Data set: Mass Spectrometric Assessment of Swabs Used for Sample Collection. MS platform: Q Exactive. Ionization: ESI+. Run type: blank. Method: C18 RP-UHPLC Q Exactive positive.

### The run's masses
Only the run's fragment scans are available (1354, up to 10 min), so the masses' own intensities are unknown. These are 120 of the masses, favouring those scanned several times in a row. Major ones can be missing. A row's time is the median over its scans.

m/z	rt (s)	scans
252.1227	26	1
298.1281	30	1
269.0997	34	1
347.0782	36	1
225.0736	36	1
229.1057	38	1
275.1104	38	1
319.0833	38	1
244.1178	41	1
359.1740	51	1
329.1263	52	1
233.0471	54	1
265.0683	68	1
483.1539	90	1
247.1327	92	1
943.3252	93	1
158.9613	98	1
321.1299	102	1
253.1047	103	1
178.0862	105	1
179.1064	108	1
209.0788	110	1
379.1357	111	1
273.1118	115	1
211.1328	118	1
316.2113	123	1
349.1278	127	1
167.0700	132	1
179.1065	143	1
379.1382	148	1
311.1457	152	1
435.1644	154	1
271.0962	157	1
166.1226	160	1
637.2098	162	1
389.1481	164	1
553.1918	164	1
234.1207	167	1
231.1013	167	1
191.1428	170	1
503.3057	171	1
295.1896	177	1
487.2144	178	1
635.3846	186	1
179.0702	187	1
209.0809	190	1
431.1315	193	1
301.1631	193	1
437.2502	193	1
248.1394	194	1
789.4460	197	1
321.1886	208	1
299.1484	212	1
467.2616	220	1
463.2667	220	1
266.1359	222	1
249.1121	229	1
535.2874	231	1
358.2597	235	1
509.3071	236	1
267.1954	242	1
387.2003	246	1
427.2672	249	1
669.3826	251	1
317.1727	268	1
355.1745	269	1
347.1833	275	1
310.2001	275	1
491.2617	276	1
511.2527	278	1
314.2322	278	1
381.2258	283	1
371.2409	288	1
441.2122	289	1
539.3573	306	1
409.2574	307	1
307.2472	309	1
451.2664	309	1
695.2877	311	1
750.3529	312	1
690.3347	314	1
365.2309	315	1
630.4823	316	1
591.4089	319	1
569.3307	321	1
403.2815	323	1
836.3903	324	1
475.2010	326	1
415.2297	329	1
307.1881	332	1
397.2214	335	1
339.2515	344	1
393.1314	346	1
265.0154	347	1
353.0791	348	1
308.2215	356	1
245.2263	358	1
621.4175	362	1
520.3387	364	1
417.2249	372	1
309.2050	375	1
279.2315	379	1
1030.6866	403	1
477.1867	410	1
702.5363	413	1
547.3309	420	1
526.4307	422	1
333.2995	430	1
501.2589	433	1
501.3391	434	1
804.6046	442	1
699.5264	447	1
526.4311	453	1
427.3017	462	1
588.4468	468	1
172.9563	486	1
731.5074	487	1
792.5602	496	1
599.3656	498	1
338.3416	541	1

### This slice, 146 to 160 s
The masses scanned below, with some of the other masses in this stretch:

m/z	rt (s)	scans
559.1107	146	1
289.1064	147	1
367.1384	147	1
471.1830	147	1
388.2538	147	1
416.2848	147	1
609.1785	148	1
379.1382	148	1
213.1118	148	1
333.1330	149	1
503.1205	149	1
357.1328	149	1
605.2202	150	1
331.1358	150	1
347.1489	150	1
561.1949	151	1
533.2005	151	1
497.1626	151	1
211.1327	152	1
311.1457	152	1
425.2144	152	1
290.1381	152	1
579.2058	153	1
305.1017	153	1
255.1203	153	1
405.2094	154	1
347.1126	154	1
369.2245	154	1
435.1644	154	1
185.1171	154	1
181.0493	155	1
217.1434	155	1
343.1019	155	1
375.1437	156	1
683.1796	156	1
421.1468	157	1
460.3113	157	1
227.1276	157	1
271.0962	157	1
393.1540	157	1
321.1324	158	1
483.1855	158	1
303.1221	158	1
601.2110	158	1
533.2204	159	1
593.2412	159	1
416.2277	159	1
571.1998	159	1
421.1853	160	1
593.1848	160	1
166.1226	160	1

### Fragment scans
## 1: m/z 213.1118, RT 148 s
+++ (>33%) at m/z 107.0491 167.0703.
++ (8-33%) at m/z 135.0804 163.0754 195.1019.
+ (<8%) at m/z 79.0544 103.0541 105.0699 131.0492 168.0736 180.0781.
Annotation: The ion is C11H17O4+. Confidence 1.00. Likely class: Phenols.

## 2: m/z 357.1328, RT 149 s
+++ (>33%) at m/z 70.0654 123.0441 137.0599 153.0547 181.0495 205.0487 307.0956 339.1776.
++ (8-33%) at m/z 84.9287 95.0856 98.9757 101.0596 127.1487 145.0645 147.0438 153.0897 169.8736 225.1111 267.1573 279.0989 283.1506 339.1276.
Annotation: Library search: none. No confident formula. Low-mass fragments fit 153.0547 C8H9O3+, 123.0441 C7H7O2+, 101.0596 C5H9O2+, 95.0856 C7H11+, 70.0654 C4H8N+.

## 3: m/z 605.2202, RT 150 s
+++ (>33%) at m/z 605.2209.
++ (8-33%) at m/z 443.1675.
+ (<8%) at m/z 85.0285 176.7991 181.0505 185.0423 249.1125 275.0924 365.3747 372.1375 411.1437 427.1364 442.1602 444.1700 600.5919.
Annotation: C28H38NaO13+; most likely C28H38O13 as [M+Na]+. No structure assigned. Confidence 0.98.
Structure candidates for C28H38O13 [M+Na]+, most likely first:
0.13 COc1cc(C2c3cc(OC)c(OC4OC(CO)C(O)C(O)C4O)c(OC)c3CC(CO)C2CO)cc(OC)c1O
0.03 COc1cc(C2CC(CO)C(Cc3cc(OC)c(OC4OC(CO)C(O)C(O)C4O)c(OC)c3)O2)cc(OC)c1O
0.84 not listed

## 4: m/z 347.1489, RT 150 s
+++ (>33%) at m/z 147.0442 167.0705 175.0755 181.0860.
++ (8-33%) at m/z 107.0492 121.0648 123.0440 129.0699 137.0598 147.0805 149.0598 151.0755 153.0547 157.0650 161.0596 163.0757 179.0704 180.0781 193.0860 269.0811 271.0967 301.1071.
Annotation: The ion is C19H23O6+. Confidence 1.00.

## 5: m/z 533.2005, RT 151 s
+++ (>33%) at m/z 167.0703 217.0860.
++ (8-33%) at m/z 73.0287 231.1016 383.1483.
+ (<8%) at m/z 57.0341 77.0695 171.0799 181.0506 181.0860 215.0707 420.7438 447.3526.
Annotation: The ion is C27H33O11+. Confidence 0.99.

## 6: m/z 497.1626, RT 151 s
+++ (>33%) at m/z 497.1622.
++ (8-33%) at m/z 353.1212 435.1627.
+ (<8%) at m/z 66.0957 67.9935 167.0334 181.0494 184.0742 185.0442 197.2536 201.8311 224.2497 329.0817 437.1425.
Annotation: The ion is C21H30NaO12+. Confidence 0.98.

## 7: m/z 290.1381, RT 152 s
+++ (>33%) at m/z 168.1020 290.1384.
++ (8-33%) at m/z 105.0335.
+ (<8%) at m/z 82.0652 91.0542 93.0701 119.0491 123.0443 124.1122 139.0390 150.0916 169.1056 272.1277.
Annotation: C16H19NO4, seen as [M+H]+. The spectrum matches Benzoylecgonine, c1(C(=O)OC2CC3CCC(C2C(=O)O)N3C)ccccc1 (MSI level 2). Belongs to Benzenoids > Benzene and substituted derivatives.

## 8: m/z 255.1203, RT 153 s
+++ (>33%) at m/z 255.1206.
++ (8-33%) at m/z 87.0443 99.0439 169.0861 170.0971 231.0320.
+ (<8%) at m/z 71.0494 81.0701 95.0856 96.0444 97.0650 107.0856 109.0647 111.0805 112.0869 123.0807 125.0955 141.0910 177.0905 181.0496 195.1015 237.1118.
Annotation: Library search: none. No confident formula. Low-mass fragments fit 141.0910 C8H13O2+, 111.0805 C7H11O+, 99.0439 C5H7O2+, 95.0856 C7H11+, 87.0443 C4H7O2+.

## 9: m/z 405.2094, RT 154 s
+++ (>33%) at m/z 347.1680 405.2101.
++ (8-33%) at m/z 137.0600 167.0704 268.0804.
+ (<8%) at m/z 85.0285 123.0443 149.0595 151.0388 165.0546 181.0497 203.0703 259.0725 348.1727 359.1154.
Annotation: C17H34NaO9+; most likely C17H34O9 as [M+Na]+. No structure assigned. Another ion of the same compound would help confirm this. Confidence 0.74.

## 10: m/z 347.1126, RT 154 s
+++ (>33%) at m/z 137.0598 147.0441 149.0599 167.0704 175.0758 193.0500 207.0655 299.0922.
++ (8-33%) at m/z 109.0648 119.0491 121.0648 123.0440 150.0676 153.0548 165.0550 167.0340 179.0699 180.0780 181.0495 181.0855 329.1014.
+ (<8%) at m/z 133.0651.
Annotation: The ion is C18H19O7+. Confidence 1.00.
Structure candidates for C18H20O8 [M+H-H2O]+, most likely first:
0.10 guaiacylglycerol-beta-vanillic acid ether, COc1cc(C(O)C(CO)Oc2ccc(C(=O)O)cc2OC)ccc1O
0.90 not listed

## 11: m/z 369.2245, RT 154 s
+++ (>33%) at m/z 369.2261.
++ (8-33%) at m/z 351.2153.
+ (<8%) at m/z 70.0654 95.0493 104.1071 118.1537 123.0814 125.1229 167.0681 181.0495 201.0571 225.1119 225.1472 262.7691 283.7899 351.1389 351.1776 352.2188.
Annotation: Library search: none. No confident formula. Precursor loses H2O to 351.2153. Low-mass fragments fit 104.1071 C5H14NO+, 95.0493 C6H7O+, 70.0654 C4H8N+.

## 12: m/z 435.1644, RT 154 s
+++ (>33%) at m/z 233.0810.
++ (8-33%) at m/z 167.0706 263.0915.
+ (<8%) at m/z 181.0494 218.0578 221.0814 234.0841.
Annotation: The ion is C22H27O9+. Confidence 1.00. Likely class: Furanoid lignans.

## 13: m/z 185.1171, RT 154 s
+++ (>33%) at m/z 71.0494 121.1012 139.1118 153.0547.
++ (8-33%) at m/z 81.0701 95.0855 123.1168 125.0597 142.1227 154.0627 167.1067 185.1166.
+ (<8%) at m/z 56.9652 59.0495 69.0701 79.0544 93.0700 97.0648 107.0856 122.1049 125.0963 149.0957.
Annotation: The ion is C10H17O3+. Confidence 1.00.

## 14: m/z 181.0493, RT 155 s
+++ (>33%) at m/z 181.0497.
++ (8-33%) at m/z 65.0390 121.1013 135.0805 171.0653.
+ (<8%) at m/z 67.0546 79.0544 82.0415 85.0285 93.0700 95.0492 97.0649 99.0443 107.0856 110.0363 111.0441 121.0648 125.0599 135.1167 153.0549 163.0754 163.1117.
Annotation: The ion is C9H9O4+. Possibly formed in the source. Confidence 1.00.

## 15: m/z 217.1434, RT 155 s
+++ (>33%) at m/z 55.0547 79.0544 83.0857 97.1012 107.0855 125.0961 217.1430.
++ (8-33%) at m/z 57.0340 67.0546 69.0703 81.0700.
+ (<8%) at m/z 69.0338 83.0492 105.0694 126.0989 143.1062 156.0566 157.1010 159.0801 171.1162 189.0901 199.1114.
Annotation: Tentatively the lipid MG 8:0;O (C11H22O5, [M+H-H2O]+). Confidence 0.62.

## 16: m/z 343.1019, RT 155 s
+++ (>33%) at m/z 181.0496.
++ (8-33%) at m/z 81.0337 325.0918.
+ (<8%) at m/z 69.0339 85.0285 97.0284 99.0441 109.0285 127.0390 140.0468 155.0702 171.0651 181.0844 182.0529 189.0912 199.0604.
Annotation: [M+H-H2O]+ of C15H20O10; a weak lead is COc1cc(C(=O)OCC2OC(O)C(O)C(O)C2O)cc(OC)c1O or something close to it. Confidence 0.52. Likely class: Tannins.
Structure candidates for C15H20O10 [M+H-H2O]+, most likely first:
0.39 COc1cc(C(=O)OCC2OC(O)C(O)C(O)C2O)cc(OC)c1O
0.05 Benzoic acid + 1O, 2MeO, O-Hex, COc1cc(C(=O)OC2OC(CO)C(O)C(O)C2O)cc(OC)c1O
0.56 not listed

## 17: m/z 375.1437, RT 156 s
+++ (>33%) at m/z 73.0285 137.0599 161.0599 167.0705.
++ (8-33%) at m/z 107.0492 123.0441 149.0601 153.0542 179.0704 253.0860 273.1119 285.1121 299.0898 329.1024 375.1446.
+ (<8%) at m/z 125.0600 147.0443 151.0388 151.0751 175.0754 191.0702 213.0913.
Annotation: The ion is C20H23O7+. Confidence 0.99.

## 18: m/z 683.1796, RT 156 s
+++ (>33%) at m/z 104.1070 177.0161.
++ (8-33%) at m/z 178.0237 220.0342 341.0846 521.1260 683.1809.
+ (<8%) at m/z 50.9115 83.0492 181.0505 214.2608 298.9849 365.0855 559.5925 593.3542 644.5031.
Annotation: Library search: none. No confident formula. Precursor loses C6H10O5 to 521.1260. Low-mass fragments fit 104.1070 C5H14NO+.

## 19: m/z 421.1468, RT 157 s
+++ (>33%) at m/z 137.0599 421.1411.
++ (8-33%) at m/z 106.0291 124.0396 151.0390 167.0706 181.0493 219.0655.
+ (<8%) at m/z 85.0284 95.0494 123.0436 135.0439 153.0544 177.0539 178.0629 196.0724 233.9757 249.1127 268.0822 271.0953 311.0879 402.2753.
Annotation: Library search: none. No confident formula. Low-mass fragments fit 167.0706 C9H11O3+, 124.0396 C6H6NO2+, 95.0494 C6H7O+, 85.0284 C4H5O2+.

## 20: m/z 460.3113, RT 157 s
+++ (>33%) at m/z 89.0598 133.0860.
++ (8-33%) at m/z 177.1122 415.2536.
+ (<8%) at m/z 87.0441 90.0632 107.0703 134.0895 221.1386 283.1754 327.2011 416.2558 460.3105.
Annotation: [M+NH4]+ of C20H42O10; best candidate, uncertain: PEG-10EO, CCOCCOCCOCCOCCOCCOCCOCCOCCOCCO. Confidence 0.55. Likely class: Organooxygen compounds.
Structure candidates for C20H42O10 [M+NH4]+, most likely first:
0.55 PEG-10EO, CCOCCOCCOCCOCCOCCOCCOCCOCCOCCO
0.45 not listed

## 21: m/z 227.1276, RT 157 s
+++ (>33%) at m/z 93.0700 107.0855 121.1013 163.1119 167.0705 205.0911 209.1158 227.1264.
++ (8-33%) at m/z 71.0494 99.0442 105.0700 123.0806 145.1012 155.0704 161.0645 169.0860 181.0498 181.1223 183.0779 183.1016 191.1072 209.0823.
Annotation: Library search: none. No confident formula. Precursor loses 2 H2O to 191.1072, CH2O2 to 181.1223, CH2O2 + H2O to 163.1119. Low-mass fragments fit 163.1119 C11H15O+, 121.1013 C9H13+, 107.0855 C8H11+, 99.0442 C5H7O2+, 93.0700 C7H9+.

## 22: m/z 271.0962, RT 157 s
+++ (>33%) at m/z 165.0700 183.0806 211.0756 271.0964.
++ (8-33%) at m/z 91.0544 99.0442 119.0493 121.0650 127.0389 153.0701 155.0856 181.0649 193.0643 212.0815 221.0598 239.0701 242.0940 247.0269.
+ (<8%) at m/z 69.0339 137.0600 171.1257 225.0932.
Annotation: [M+H]+ of C16H14O4; a weak lead is COc1cc(C=Cc2ccc(O)c(C=O)c2)ccc1O or something close to it. Confidence 0.50. Likely class: Stilbenes.
Structure candidates for C16H14O4 [M+H]+, most likely first:
0.12 COc1cc(C=Cc2ccc(O)c(C=O)c2)ccc1O
0.05 COc1cc(C=Cc2ccc(O)cc2)cc(C=O)c1O (in silico)
0.83 not listed

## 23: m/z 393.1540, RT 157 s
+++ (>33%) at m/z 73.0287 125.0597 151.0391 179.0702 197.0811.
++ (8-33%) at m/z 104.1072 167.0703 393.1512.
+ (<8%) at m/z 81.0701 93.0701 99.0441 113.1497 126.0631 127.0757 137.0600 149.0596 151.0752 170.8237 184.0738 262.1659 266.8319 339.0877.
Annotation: The ion is C20H25O8+. Confidence 1.00. Likely class: Organooxygen compounds.

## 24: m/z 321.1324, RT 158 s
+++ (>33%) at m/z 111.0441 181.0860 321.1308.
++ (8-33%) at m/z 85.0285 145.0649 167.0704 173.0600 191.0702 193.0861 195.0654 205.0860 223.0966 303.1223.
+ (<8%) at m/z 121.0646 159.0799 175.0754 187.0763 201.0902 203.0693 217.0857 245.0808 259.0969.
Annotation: Ion formula probably C15H22NaO6+. Confidence 0.72.

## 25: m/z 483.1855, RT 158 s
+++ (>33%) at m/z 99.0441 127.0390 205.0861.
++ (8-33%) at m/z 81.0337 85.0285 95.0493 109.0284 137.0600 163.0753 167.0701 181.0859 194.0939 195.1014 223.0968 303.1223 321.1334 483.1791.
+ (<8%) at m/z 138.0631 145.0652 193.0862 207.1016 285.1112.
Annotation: Level 4: C23H31O11+.

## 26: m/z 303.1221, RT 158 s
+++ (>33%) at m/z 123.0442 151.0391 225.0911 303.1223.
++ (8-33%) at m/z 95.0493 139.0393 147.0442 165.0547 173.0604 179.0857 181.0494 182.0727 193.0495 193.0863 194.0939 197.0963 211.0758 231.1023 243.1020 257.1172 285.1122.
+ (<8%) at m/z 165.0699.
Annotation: The ion is C17H19O5+. Confidence 0.98.

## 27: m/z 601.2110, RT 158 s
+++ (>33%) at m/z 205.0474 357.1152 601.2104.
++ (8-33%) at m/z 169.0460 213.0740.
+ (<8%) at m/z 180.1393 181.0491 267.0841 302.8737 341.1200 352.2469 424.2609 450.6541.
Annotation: Ion formula probably C25H38NaO15+. Confidence 0.66.

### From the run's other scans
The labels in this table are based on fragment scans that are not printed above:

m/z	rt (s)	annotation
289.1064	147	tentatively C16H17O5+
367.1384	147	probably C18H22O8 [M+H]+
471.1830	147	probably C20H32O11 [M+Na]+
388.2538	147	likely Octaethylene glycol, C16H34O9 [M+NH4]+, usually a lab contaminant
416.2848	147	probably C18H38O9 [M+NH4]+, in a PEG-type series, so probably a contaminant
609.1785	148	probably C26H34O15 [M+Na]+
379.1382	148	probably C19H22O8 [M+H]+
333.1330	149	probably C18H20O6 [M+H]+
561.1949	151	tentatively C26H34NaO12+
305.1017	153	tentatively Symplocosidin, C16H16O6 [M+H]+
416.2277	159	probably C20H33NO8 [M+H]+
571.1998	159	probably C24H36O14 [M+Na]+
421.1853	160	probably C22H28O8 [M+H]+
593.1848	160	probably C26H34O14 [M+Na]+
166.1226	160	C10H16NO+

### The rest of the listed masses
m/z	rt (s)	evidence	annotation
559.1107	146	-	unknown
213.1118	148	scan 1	C11H17O4+
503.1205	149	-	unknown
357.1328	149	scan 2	unknown
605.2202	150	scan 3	probably C28H38O13 [M+Na]+
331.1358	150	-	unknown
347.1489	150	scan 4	C19H23O6+
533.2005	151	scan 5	C27H33O11+
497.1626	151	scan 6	C21H30NaO12+
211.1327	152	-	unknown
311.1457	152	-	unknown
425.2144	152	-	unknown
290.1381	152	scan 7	putatively Benzoylecgonine, C16H19NO4 [M+H]+
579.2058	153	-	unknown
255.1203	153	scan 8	unknown
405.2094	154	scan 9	probably C17H34O9 [M+Na]+
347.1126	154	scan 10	C18H19O7+
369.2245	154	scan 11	unknown
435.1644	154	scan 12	C22H27O9+
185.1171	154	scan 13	C10H17O3+
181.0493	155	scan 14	C9H9O4+
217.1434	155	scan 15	tentatively MG 8:0;O, C11H22O5 [M+H-H2O]+
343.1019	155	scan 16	tentatively COc1cc(C(=O)OCC2OC(O)C(O)C(O)C2O)cc(OC)c1O or an isomer, C15H20O10 [M+H-H2O]+
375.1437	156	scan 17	C20H23O7+
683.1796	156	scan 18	unknown
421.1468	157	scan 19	unknown
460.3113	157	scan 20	tentatively PEG-10EO, C20H42O10 [M+NH4]+, usually a lab contaminant
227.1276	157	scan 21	unknown
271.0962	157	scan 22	tentatively COc1cc(C=Cc2ccc(O)c(C=O)c2)ccc1O or an isomer, C16H14O4 [M+H]+
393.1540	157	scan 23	C20H25O8+
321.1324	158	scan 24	tentatively C15H22NaO6+
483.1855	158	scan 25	C23H31O11+
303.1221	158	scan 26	C17H19O5+
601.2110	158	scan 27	tentatively C25H38NaO15+
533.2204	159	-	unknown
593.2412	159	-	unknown